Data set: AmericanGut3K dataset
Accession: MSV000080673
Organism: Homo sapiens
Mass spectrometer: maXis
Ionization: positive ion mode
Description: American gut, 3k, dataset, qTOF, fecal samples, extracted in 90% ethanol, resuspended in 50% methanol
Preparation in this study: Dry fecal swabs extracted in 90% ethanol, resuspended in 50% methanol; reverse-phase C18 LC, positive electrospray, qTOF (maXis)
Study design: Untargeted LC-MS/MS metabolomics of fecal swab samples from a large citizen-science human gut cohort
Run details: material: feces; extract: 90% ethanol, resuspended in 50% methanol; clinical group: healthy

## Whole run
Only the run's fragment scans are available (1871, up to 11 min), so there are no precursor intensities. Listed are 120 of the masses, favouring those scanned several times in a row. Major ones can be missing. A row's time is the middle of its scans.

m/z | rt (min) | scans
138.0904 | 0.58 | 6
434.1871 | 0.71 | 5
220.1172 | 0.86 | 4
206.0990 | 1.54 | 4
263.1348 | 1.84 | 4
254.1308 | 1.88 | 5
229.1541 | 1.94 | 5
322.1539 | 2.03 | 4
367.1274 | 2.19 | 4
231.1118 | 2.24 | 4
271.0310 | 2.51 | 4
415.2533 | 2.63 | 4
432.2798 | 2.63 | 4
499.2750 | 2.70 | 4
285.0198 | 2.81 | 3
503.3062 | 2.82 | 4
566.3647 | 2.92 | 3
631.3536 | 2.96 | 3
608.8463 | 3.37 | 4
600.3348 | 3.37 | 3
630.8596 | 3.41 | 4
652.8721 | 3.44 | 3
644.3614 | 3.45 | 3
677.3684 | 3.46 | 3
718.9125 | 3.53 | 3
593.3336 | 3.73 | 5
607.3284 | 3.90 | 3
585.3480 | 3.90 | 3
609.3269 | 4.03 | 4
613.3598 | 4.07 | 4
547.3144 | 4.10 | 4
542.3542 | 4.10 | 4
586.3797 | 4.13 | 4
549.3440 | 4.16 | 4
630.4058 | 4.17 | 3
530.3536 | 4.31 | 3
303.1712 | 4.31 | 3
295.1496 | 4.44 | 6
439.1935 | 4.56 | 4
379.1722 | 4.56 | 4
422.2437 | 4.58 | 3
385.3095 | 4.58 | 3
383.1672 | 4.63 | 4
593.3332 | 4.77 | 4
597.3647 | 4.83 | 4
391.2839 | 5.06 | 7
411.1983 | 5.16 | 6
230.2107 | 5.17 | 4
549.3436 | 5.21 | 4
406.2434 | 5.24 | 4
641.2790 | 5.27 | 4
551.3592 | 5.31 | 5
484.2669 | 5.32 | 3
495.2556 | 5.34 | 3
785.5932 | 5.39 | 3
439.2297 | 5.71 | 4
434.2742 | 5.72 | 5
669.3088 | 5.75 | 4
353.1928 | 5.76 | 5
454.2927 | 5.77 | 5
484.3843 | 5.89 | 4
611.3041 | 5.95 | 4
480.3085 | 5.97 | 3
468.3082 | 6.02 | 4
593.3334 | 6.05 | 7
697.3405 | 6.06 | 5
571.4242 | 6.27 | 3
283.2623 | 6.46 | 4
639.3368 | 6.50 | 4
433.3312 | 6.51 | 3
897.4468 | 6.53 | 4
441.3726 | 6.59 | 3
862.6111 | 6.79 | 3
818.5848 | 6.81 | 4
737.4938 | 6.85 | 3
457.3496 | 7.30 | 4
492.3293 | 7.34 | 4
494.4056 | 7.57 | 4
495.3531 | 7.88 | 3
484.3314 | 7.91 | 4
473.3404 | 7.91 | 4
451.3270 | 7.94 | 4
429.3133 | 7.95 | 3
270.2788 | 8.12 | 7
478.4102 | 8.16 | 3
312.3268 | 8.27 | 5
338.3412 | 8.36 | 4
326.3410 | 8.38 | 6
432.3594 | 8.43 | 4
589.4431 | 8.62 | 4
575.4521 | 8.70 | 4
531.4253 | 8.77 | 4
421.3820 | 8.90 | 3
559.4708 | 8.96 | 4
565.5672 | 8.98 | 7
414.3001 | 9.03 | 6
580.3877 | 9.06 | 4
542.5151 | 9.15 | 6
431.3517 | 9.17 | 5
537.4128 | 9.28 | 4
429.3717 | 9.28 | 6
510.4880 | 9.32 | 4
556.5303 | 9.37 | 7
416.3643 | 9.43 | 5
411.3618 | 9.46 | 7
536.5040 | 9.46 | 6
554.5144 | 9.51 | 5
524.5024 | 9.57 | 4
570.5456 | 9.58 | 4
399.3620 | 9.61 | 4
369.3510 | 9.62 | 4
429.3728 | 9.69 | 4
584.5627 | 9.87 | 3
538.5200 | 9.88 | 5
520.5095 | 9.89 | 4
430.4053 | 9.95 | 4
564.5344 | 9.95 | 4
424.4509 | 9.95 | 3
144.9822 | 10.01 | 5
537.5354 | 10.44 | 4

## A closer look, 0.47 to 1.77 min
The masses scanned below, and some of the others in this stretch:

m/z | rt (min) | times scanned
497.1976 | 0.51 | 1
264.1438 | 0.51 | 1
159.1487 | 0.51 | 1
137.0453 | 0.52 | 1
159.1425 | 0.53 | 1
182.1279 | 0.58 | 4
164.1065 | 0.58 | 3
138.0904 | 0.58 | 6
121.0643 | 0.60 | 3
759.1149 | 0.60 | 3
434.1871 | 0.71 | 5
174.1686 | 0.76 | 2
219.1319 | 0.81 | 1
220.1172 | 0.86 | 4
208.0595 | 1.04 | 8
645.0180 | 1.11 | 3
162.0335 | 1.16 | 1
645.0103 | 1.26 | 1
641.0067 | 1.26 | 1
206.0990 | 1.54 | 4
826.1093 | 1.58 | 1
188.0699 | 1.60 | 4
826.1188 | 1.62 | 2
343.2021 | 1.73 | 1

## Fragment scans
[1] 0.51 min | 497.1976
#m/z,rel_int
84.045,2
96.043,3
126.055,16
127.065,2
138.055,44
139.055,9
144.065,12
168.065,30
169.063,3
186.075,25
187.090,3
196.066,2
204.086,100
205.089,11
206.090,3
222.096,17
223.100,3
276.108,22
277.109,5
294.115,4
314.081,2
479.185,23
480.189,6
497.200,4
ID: Likely (NAG)(NAM)-None, CC(=O)NC1C(OC2C(CO)OC(O)C(NC(C)=O)C2OC(C)C(=O)O)OC(CO)C(O)C1O or a close isomer (C19H32N2O13, [M+H]+). Class: Organooxygen compounds.
Candidates for C19H32N2O13 [M+H]+, with the chance of each:
(NAG)(NAM)-None, CC(=O)NC1C(OC2C(CO)OC(O)C(NC(C)=O)C2OC(C)C(=O)O)OC(CO)C(O)C1O: 0.23
beta-MurNAc-(1->4)-GlcpNAc, CC(=O)NC1C(O)OC(CO)C(OC2OC(CO)C(O)C(OC(C)C(=O)O)C2NC(C)=O)C1O: 0.15
none of these: 0.62
Peak assignments:
126.055: C6H8NO2+
138.055: C7H8NO2+
144.065: C6H10NO3+
168.065: C8H10NO3+
186.075: C8H12NO4+
204.086: C8H14NO5+
222.096: C8H16NO6+
276.108: C11H18NO7+
479.185: C19H31N2O12+ (H2O lost)
497.200: C19H33N2O13+ (precursor)

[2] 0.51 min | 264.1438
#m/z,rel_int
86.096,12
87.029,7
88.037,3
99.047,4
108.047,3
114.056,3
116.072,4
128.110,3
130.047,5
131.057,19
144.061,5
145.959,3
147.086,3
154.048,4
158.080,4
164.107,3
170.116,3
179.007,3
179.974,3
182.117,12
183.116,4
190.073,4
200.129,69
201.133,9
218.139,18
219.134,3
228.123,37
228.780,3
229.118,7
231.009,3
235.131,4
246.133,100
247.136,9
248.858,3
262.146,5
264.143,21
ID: C11H22NO6+; most likely C11H21NO6 as [M+H]+. No structure assigned. Class: Carboxylic acids and derivatives.
Candidates for C11H21NO6 [M+H]+, with the chance of each:
CC(C)CC(NCC(=O)C(O)C(O)CO)C(=O)O: 0.19
CC(C)CC(NCC1(O)OCC(O)C1O)C(=O)O (in silico): 0.11
CCC(C)C(NCC(=O)C(O)C(O)CO)C(=O)O: 0.04
none of these: 0.66
Peak assignments:
86.096: C5H12N+
182.117: C10H16NO2+
200.129: C10H18NO3+ (CH2O2 + H2O lost)
218.139: C10H20NO4+ (CH2O2 lost)
228.123: C11H18NO4+ (2 H2O lost)
246.133: C11H20NO5+ (H2O lost)
264.143: C11H22NO6+ (precursor)

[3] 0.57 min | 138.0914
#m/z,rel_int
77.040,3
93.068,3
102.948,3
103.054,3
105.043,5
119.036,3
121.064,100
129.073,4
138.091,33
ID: Ion formula C8H12NO+; adduct and structure open.
Peak assignments:
121.064: C8H9O+ (NH3 lost)
138.091: C8H12NO+ (precursor)

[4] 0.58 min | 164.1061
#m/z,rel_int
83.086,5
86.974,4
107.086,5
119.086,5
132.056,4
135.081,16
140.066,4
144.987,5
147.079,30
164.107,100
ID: Ion formula C10H14NO+; adduct and structure open.
Peak assignments:
83.086: C6H11+ (C4H3NO lost)
107.086: C8H11+ (C2H3NO lost)
119.086: C9H11+ (CH3NO lost)
132.056: C9H8O+•
135.081: C9H11O+ (CH3N lost)
147.079: C10H11O+ (NH3 lost)
164.107: C10H14NO+ (precursor)

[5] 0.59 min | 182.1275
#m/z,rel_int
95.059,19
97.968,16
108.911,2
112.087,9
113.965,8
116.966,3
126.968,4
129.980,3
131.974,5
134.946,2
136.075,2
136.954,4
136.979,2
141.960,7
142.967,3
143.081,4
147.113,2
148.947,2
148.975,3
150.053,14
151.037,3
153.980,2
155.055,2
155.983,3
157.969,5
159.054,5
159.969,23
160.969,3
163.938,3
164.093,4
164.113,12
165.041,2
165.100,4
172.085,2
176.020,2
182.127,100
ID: Best ion formula, uncertain: C9H16N3O+. A better scan would help confirm this.

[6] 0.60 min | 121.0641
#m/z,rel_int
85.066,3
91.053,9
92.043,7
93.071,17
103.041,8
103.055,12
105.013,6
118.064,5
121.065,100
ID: Ion formula C8H9O+; adduct and structure open.
Peak assignments:
91.053: C7H7+ (CH2O lost)
93.071: C7H9+ (CO lost)
103.055: C8H7+ (H2O lost)
121.065: C8H9O+ (precursor)

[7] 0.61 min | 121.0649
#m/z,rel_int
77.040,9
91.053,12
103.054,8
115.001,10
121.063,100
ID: Ion formula C8H9O+; adduct and structure open.
Peak assignments:
91.053: C7H7+ (CH2O lost)
103.054: C8H7+ (H2O lost)
121.063: C8H9O+ (precursor)

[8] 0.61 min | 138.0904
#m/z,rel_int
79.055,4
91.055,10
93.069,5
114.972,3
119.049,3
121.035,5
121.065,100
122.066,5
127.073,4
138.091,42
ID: Ion formula C8H12NO+; adduct and structure open.
Peak assignments:
79.055: C6H7+ (C2H5NO lost)
91.055: C7H7+ (CH5NO lost)
93.069: C7H9+ (CH3NO lost)
121.065: C8H9O+ (NH3 lost)
138.091: C8H12NO+ (precursor)

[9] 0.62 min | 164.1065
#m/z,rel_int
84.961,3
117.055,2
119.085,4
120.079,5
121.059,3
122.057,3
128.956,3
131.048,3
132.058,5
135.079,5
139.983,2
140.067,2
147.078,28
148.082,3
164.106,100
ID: Best ion formula, uncertain: C10H14NO+.

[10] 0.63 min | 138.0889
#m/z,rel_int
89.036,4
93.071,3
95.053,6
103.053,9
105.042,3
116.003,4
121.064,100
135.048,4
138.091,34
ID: Ion formula C8H12NO+; adduct and structure open.
Peak assignments:
103.053: C8H7+ (H2O + NH3 lost)
121.064: C8H9O+ (NH3 lost)
138.091: C8H12NO+ (precursor)

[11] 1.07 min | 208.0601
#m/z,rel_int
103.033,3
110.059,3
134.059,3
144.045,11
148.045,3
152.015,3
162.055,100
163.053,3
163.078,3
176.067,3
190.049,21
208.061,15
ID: C10H10NO4+; most likely C10H9NO4 as [M+H]+. No structure assigned.
Candidates for C10H9NO4 [M+H]+, with the chance of each:
2-(6-hydroxy-2-oxo-1,3-dihydroindol-3-yl)acetic acid, O=C(O)CC1C(=O)Nc2cc(O)ccc21: 0.08
2-(7-hydroxy-2-oxo-1,3-dihydroindol-3-yl)acetic acid, O=C(O)CC1C(=O)Nc2c(O)cccc21: 0.07
2-(5-hydroxy-2-oxo-1,3-dihydroindol-3-yl)acetic acid, O=C(O)CC1C(=O)Nc2ccc(O)cc21 (in silico): 0.05
none of these: 0.80
Peak assignments:
162.055: C9H8NO2+ (CH2O2 lost)
190.049: C10H8NO3+ (H2O lost)
208.061: C10H10NO4+ (precursor)

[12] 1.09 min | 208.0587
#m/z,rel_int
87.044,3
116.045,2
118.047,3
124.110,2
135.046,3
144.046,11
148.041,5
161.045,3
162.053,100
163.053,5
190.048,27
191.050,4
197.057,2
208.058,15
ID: C10H10NO4+; most likely C10H9NO4 as [M+H]+. No structure assigned.
Candidates for C10H9NO4 [M+H]+, with the chance of each:
2-(6-hydroxy-2-oxo-1,3-dihydroindol-3-yl)acetic acid, O=C(O)CC1C(=O)Nc2cc(O)ccc21: 0.08
2-(7-hydroxy-2-oxo-1,3-dihydroindol-3-yl)acetic acid, O=C(O)CC1C(=O)Nc2c(O)cccc21: 0.07
2-(5-hydroxy-2-oxo-1,3-dihydroindol-3-yl)acetic acid, O=C(O)CC1C(=O)Nc2ccc(O)cc21 (in silico): 0.05
none of these: 0.80
Peak assignments:
162.053: C9H8NO2+ (CH2O2 lost)
190.048: C10H8NO3+ (H2O lost)
208.058: C10H10NO4+ (precursor)

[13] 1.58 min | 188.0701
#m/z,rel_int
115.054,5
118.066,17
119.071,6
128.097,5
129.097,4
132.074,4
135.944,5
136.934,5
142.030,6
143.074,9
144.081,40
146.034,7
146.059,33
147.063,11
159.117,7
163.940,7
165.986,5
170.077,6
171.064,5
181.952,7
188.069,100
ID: Ion formula C11H10NO2+; adduct and structure open.
Peak assignments:
115.054: C9H7+ (C2H3NO2 lost)
118.066: C8H8N+ (C3H2O2 lost)
144.081: C10H10N+ (CO2 lost)
146.059: C9H8NO+ (C2H2O lost)
188.069: C11H10NO2+ (precursor)

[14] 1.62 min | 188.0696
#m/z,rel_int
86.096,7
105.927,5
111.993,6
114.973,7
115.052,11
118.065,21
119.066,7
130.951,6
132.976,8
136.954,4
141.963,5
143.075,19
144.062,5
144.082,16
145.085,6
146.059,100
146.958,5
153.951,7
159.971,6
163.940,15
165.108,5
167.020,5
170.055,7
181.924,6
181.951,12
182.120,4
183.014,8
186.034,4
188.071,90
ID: Ion formula C11H10NO2+; adduct and structure open.
Peak assignments:
118.065: C8H8N+ (C3H2O2 lost)
146.059: C9H8NO+ (C2H2O lost)
188.071: C11H10NO2+ (precursor)

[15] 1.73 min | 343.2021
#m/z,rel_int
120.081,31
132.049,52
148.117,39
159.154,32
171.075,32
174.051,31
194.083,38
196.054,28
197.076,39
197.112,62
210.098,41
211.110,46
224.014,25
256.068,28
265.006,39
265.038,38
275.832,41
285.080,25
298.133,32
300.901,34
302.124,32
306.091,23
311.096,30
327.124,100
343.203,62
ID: Best ion formula, uncertain: C20H27N2O3+. A better scan would help confirm this. Much of the strong signal is not assigned to this ion.

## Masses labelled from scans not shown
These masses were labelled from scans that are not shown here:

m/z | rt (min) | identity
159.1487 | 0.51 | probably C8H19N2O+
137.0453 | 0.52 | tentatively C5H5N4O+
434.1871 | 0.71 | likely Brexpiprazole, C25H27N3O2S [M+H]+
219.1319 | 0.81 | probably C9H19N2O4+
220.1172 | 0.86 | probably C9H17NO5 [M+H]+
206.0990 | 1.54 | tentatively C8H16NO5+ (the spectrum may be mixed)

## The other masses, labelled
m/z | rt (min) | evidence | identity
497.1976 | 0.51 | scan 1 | likely (NAG)(NAM)-None or an isomer, C19H32N2O13 [M+H]+
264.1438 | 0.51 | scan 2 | probably C11H21NO6 [M+H]+
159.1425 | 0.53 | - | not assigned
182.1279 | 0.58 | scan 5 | tentatively C9H16N3O+
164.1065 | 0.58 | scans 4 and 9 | C10H14NO+
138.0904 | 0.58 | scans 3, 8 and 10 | C8H12NO+
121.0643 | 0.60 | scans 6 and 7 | C8H9O+
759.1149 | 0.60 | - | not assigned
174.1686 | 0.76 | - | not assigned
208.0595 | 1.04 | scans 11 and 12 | probably C10H9NO4 [M+H]+
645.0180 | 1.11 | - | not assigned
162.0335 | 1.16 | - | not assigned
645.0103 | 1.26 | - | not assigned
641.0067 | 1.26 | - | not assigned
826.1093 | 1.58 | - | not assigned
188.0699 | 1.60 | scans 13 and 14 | C11H10NO2+
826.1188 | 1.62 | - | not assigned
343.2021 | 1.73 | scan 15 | tentatively C20H27N2O3+ (the spectrum may be mixed)